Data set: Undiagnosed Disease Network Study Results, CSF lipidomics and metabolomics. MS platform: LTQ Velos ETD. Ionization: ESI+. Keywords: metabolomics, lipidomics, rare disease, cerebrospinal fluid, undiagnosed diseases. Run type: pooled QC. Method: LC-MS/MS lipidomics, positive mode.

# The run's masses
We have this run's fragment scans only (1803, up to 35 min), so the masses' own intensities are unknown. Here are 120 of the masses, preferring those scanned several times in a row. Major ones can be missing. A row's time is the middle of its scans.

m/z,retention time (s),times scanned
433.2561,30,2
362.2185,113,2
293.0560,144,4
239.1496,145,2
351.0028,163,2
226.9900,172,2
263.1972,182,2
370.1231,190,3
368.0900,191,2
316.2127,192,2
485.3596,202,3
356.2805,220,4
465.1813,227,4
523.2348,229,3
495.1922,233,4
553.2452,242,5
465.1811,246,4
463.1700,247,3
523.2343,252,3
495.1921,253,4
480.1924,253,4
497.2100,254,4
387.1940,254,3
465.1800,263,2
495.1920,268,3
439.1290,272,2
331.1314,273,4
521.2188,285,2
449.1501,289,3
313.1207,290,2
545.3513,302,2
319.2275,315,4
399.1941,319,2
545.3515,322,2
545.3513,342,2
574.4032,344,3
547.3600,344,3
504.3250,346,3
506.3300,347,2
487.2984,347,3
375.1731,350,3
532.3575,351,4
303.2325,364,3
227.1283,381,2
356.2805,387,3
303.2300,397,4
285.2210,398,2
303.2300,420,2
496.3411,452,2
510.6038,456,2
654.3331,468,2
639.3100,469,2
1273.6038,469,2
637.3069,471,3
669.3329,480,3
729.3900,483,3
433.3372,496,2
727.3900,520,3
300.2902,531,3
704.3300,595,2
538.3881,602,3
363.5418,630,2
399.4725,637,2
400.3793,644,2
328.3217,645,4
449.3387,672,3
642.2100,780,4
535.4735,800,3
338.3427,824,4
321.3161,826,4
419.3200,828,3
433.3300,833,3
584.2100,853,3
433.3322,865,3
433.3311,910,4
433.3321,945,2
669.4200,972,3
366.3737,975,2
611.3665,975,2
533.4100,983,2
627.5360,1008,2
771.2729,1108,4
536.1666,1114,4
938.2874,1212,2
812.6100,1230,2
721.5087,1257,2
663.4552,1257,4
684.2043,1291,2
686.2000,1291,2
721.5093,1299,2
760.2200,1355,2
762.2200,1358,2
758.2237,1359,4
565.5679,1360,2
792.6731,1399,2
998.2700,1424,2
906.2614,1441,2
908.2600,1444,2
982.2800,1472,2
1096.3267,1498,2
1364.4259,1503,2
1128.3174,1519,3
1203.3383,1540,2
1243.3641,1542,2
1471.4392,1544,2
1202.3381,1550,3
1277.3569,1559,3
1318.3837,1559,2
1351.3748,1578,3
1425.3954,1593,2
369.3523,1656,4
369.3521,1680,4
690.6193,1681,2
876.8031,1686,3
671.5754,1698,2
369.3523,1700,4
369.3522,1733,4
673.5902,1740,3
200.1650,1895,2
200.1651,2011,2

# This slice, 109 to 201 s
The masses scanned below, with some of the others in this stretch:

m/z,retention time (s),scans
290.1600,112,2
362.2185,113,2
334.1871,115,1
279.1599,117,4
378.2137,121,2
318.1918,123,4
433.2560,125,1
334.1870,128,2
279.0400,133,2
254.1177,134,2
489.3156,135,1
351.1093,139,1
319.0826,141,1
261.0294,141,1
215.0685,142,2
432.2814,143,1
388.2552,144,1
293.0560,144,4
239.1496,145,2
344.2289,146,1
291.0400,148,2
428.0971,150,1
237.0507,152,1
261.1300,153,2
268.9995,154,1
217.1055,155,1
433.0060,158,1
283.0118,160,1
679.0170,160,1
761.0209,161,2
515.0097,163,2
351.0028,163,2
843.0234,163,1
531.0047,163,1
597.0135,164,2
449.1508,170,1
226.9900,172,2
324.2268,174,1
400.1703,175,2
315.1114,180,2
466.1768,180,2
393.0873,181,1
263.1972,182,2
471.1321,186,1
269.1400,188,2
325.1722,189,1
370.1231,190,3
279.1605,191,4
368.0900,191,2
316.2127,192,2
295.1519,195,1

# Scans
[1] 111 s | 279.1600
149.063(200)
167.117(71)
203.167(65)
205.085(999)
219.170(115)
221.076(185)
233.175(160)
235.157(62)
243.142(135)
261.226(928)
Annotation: Ion C16H23O4+, likely [M+H]+ of C16H22O4; structure open.

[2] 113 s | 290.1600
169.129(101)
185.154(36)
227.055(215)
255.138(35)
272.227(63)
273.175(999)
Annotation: Composition C13H24NO6+; not identified further. This scan alone may not settle the call. Much of the strong signal is not assigned to this ion.

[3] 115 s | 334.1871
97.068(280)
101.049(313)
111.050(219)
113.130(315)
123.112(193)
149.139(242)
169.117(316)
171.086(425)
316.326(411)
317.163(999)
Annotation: Tentative composition C15H28NO7+. This scan alone may not settle the call. Much of the strong signal is not assigned to this ion.

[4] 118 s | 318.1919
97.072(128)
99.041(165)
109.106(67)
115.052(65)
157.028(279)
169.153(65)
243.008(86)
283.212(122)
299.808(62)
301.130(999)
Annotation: Composition C15H28NO6+; not identified further. This scan alone may not settle the call. Much of the strong signal is not assigned to this ion.

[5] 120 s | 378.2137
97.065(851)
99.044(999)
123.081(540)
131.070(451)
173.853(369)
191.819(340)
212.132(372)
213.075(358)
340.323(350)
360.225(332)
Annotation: Tentative composition C17H32NO8+. This scan alone may not settle the call.
Peaks: m/z 97.065 C6H9O+; m/z 99.044 C5H7O2+; m/z 123.081 C8H11O+; m/z 131.070 C6H11O3+

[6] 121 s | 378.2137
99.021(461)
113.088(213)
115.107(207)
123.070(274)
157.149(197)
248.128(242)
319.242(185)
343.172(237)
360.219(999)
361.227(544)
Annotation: Tentative composition C17H32NO8+. This scan alone may not settle the call.

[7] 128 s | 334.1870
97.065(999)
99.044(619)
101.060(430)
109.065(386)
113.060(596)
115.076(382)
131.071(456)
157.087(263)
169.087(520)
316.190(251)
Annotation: Ion C15H28NO7+, likely [M+NH4]+ of C15H24O7; structure open. This scan alone may not settle the call.
Peaks: m/z 97.065 C6H9O+; m/z 99.044 C5H7O2+; m/z 101.060 C5H9O2+; m/z 109.065 C7H9O+; m/z 113.060 C6H9O2+; m/z 115.076 C6H11O2+; m/z 131.071 C6H11O3+; m/z 157.087 C8H13O3+ loss of C7H15NO4; m/z 169.087 C9H13O3+ loss of C6H15NO4

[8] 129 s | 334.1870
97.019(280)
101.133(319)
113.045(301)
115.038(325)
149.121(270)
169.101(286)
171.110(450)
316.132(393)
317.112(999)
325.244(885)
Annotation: Composition C15H28NO7+; not identified further. This scan alone may not settle the call. Much of the strong signal is not assigned to this ion.

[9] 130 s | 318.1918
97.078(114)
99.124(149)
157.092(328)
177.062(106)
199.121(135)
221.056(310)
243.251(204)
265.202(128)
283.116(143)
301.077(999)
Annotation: Composition C15H28NO6+; not identified further. This scan alone may not settle the call. Much of the strong signal is not assigned to this ion.

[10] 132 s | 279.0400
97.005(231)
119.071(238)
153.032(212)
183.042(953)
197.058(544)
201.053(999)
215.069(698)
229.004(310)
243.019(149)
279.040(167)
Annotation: Precursor loses 2 H2O to 243.019. Small ions: 119.071 C5H11O3+. Candidate ion formulas, none certain: C6H17O8P2+ 0.49.

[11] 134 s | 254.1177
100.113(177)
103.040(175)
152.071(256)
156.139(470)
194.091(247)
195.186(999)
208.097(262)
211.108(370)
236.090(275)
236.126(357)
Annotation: Small ions: 103.040 C4H7O3+, 100.113 C6H14N+.

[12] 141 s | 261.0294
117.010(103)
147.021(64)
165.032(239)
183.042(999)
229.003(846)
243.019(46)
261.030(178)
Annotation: Likely metal adduct ion.

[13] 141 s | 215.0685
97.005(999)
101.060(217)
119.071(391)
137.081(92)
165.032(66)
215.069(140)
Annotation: Tentative composition C6H16O6P+. Class: Organic phosphonic acids and derivatives.
Peaks: m/z 97.005 CH6O3P+ loss of C5H10O3; m/z 101.060 C5H9O2+; m/z 119.071 C5H11O3+ loss of CH5O3P; m/z 165.032 C5H10O4P+; m/z 215.069 precursor

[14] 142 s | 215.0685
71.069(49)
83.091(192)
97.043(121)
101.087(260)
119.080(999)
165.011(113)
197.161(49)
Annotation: Tentative composition C11H12NaO3+. This scan alone may not settle the call. Much of the strong signal is not assigned to this ion.

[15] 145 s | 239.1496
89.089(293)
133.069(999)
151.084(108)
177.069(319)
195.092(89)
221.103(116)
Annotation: Composition C10H23O6+; not identified further. This scan alone may not settle the call. Much of the strong signal is not assigned to this ion.

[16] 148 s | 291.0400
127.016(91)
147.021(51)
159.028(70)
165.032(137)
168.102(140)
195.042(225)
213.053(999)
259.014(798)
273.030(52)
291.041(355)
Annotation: Likely metal adduct ion.

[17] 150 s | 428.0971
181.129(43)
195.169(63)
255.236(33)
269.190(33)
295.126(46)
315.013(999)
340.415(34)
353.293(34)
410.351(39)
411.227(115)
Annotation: Tentative composition C21H23BrN3O2+.
Peaks: m/z 315.013 C15H12BrN2O+ loss of C6H11NO

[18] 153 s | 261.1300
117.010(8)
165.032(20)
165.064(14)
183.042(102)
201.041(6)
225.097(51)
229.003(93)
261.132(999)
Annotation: Tentative composition C10H22NaO6+. This ion alone may not settle the call.

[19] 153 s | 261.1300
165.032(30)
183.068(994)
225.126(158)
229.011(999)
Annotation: Tentative composition C10H22NaO6+. This ion alone may not settle the call. Much of the strong signal is not assigned to this ion.

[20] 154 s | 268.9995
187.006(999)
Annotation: Likely salt cluster ion: C6H9O6Na4+. This scan alone may not settle the call.

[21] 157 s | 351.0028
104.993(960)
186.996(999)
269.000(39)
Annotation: Likely salt cluster ion: C8H12O8Na5+.

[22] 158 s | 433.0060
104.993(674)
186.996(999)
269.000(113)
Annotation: Likely salt cluster ion: C10H15O10Na6+.

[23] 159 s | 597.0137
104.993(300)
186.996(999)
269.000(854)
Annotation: Likely salt cluster ion: C14H21O14Na8+.

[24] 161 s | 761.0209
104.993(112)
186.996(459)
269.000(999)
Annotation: Likely salt cluster ion: C18H27O18Na10+.

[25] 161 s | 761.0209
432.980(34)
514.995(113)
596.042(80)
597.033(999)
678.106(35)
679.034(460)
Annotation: Likely salt cluster ion: C18H27O18Na10+. This scan alone may not settle the call.

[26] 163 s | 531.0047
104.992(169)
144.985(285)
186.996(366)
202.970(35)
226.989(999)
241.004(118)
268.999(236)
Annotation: Likely inorganic or metal-containing ion. This scan alone may not settle the call.

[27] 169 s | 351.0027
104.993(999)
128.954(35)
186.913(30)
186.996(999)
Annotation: Likely salt cluster ion: C8H12O8Na5+.

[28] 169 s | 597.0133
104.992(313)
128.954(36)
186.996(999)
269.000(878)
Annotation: Likely salt cluster ion: C14H21O14Na8+.

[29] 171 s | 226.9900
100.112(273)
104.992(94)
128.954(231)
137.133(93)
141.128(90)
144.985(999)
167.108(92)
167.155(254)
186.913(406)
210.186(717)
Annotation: Likely inorganic or metal-containing ion. This scan alone may not settle the call.

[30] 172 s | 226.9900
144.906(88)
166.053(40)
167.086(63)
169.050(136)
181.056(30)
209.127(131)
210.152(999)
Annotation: Likely inorganic or metal-containing ion. This scan alone may not settle the call.

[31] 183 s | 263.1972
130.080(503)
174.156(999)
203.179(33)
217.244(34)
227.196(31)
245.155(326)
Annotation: Composition C12H27N2O4+; not identified further. This scan alone may not settle the call.

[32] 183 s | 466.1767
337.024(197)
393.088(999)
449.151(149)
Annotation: Precursor loses NH3 to 449.151.

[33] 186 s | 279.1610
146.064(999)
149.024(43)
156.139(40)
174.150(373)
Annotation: Composition C16H23O4+; not identified further. This scan alone may not settle the call. Much of the strong signal is not assigned to this ion.

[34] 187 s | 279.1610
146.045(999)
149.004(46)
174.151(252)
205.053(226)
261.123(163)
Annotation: Composition C16H23O4+; not identified further. This scan alone may not settle the call. Much of the strong signal is not assigned to this ion.

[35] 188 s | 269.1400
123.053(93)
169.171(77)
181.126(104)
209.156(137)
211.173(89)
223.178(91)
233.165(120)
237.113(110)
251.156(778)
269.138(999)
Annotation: Precursor loses CH4O to 237.113, HCl to 233.165.

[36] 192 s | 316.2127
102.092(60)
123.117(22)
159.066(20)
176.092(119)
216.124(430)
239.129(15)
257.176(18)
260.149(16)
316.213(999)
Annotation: [M+H]+ of C16H29NO5; best candidate, uncertain: COC(=O)CCC(=O)OCCN1C(C)(C)CC(O)CC1(C)C.
Ranked candidates for C16H29NO5 [M+H]+: COC(=O)CCC(=O)OCCN1C(C)(C)CC(O)CC1(C)C 63%; C=C(CC(=O)OC)OOCCN1C(C)(C)CC(O)CC1(C)C 6%; COC(=O)CCC(=O)OCCN1C(C)(C)CCC(O)C1(C)C 3%; none of these 28%
Peaks: m/z 102.092 C5H12NO+; m/z 123.117 C9H15+ loss of C7H15NO5; m/z 159.066 C7H11O4+ loss of C9H19NO; m/z 176.092 C7H14NO4+ loss of C9H16O; m/z 216.124 C10H18NO4+ loss of C6H12O; m/z 257.176 C14H25O4+ loss of C2H5NO; m/z 316.213 precursor

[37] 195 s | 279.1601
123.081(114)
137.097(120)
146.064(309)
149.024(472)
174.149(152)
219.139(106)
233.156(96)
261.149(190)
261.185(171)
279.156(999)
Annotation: Ion C16H23O4+, likely [M+H]+ of C16H22O4; structure open.
Peaks: m/z 123.081 C8H11O+ loss of C8H12O3; m/z 137.097 C9H13O+ loss of C7H10O3; m/z 149.024 C8H5O3+ loss of C8H18O; m/z 219.139 C14H19O2+ loss of C2H4O2; m/z 233.156 C15H21O2+ loss of CH2O2; m/z 261.149 C16H21O3+ loss of H2O

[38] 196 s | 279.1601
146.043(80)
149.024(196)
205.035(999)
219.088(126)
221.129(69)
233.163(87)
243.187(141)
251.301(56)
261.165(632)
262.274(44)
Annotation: Composition C16H23O4+; not identified further. This scan alone may not settle the call. Much of the strong signal is not assigned to this ion.

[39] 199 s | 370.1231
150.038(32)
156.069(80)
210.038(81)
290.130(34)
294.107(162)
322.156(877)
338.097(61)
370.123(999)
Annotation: Candidate ion formulas, none certain: C16H21FN3O4S+ 0.67; C19H20N3O3S+ 0.33. Top candidate: [M+H]+ of C16H20FN3O4S. If C16H21FN3O4S+: fragments: 338.097 C15H17FN3O3S+, 322.156 C16H21FN3O3+, 294.107 C14H17FN3OS+.

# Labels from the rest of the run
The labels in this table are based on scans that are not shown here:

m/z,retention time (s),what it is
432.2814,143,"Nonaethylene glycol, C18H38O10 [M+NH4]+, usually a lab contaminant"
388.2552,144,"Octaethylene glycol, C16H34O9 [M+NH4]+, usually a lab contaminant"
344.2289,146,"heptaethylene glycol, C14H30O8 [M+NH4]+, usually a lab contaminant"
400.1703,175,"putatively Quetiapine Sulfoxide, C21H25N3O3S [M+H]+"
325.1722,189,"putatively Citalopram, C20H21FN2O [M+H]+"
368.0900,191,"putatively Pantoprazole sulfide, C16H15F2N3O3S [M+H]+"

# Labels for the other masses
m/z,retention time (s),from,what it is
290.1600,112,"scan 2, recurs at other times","probably C13H24NO6+ (the spectrum may be mixed) (perhaps background, or a peak's tail)"
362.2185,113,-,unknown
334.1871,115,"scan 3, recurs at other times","tentatively C15H28NO7+ (the spectrum may be mixed) (perhaps background, or a peak's tail)"
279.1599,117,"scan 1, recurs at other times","probably C16H22O4 [M+H]+ (perhaps background, or a peak's tail)"
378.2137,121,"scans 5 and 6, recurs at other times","tentatively C17H32NO8+ (perhaps background, or a peak's tail)"
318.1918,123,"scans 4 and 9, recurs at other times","probably C15H28NO6+ (the spectrum may be mixed) (perhaps background, or a peak's tail)"
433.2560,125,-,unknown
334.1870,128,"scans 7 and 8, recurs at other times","probably C15H24O7 [M+NH4]+ (perhaps background, or a peak's tail)"
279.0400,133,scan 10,unknown
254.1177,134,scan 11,unknown
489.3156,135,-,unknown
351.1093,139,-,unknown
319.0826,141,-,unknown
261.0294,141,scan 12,probably a metal adduct ion
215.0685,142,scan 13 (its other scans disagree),tentatively C6H16O6P+
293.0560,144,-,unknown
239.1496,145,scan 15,probably C10H23O6+ (the spectrum may be mixed)
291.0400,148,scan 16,probably a metal adduct ion
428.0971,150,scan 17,tentatively C21H23BrN3O2+
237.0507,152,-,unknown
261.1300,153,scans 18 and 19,tentatively C10H22NaO6+
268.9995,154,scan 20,probably a salt cluster ion
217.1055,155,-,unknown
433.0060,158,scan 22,probably a salt cluster ion
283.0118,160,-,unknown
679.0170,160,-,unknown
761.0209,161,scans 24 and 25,probably a salt cluster ion
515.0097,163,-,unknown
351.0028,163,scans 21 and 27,probably a salt cluster ion
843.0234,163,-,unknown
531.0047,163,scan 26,probably an inorganic or metal-containing ion
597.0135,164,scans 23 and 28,probably a salt cluster ion
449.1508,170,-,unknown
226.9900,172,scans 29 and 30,probably an inorganic or metal-containing ion
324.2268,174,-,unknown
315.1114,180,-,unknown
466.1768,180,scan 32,unknown
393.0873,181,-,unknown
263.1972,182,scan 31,probably C12H27N2O4+
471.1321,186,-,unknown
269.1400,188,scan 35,unknown
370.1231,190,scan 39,unknown
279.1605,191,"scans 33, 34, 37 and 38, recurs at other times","probably C16H22O4 [M+H]+ (perhaps background, or a peak's tail)"
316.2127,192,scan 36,"tentatively COC(=O)CCC(=O)OCCN1C(C)(C)CC(O)CC1(C)C, C16H29NO5 [M+H]+, usually a lab contaminant"
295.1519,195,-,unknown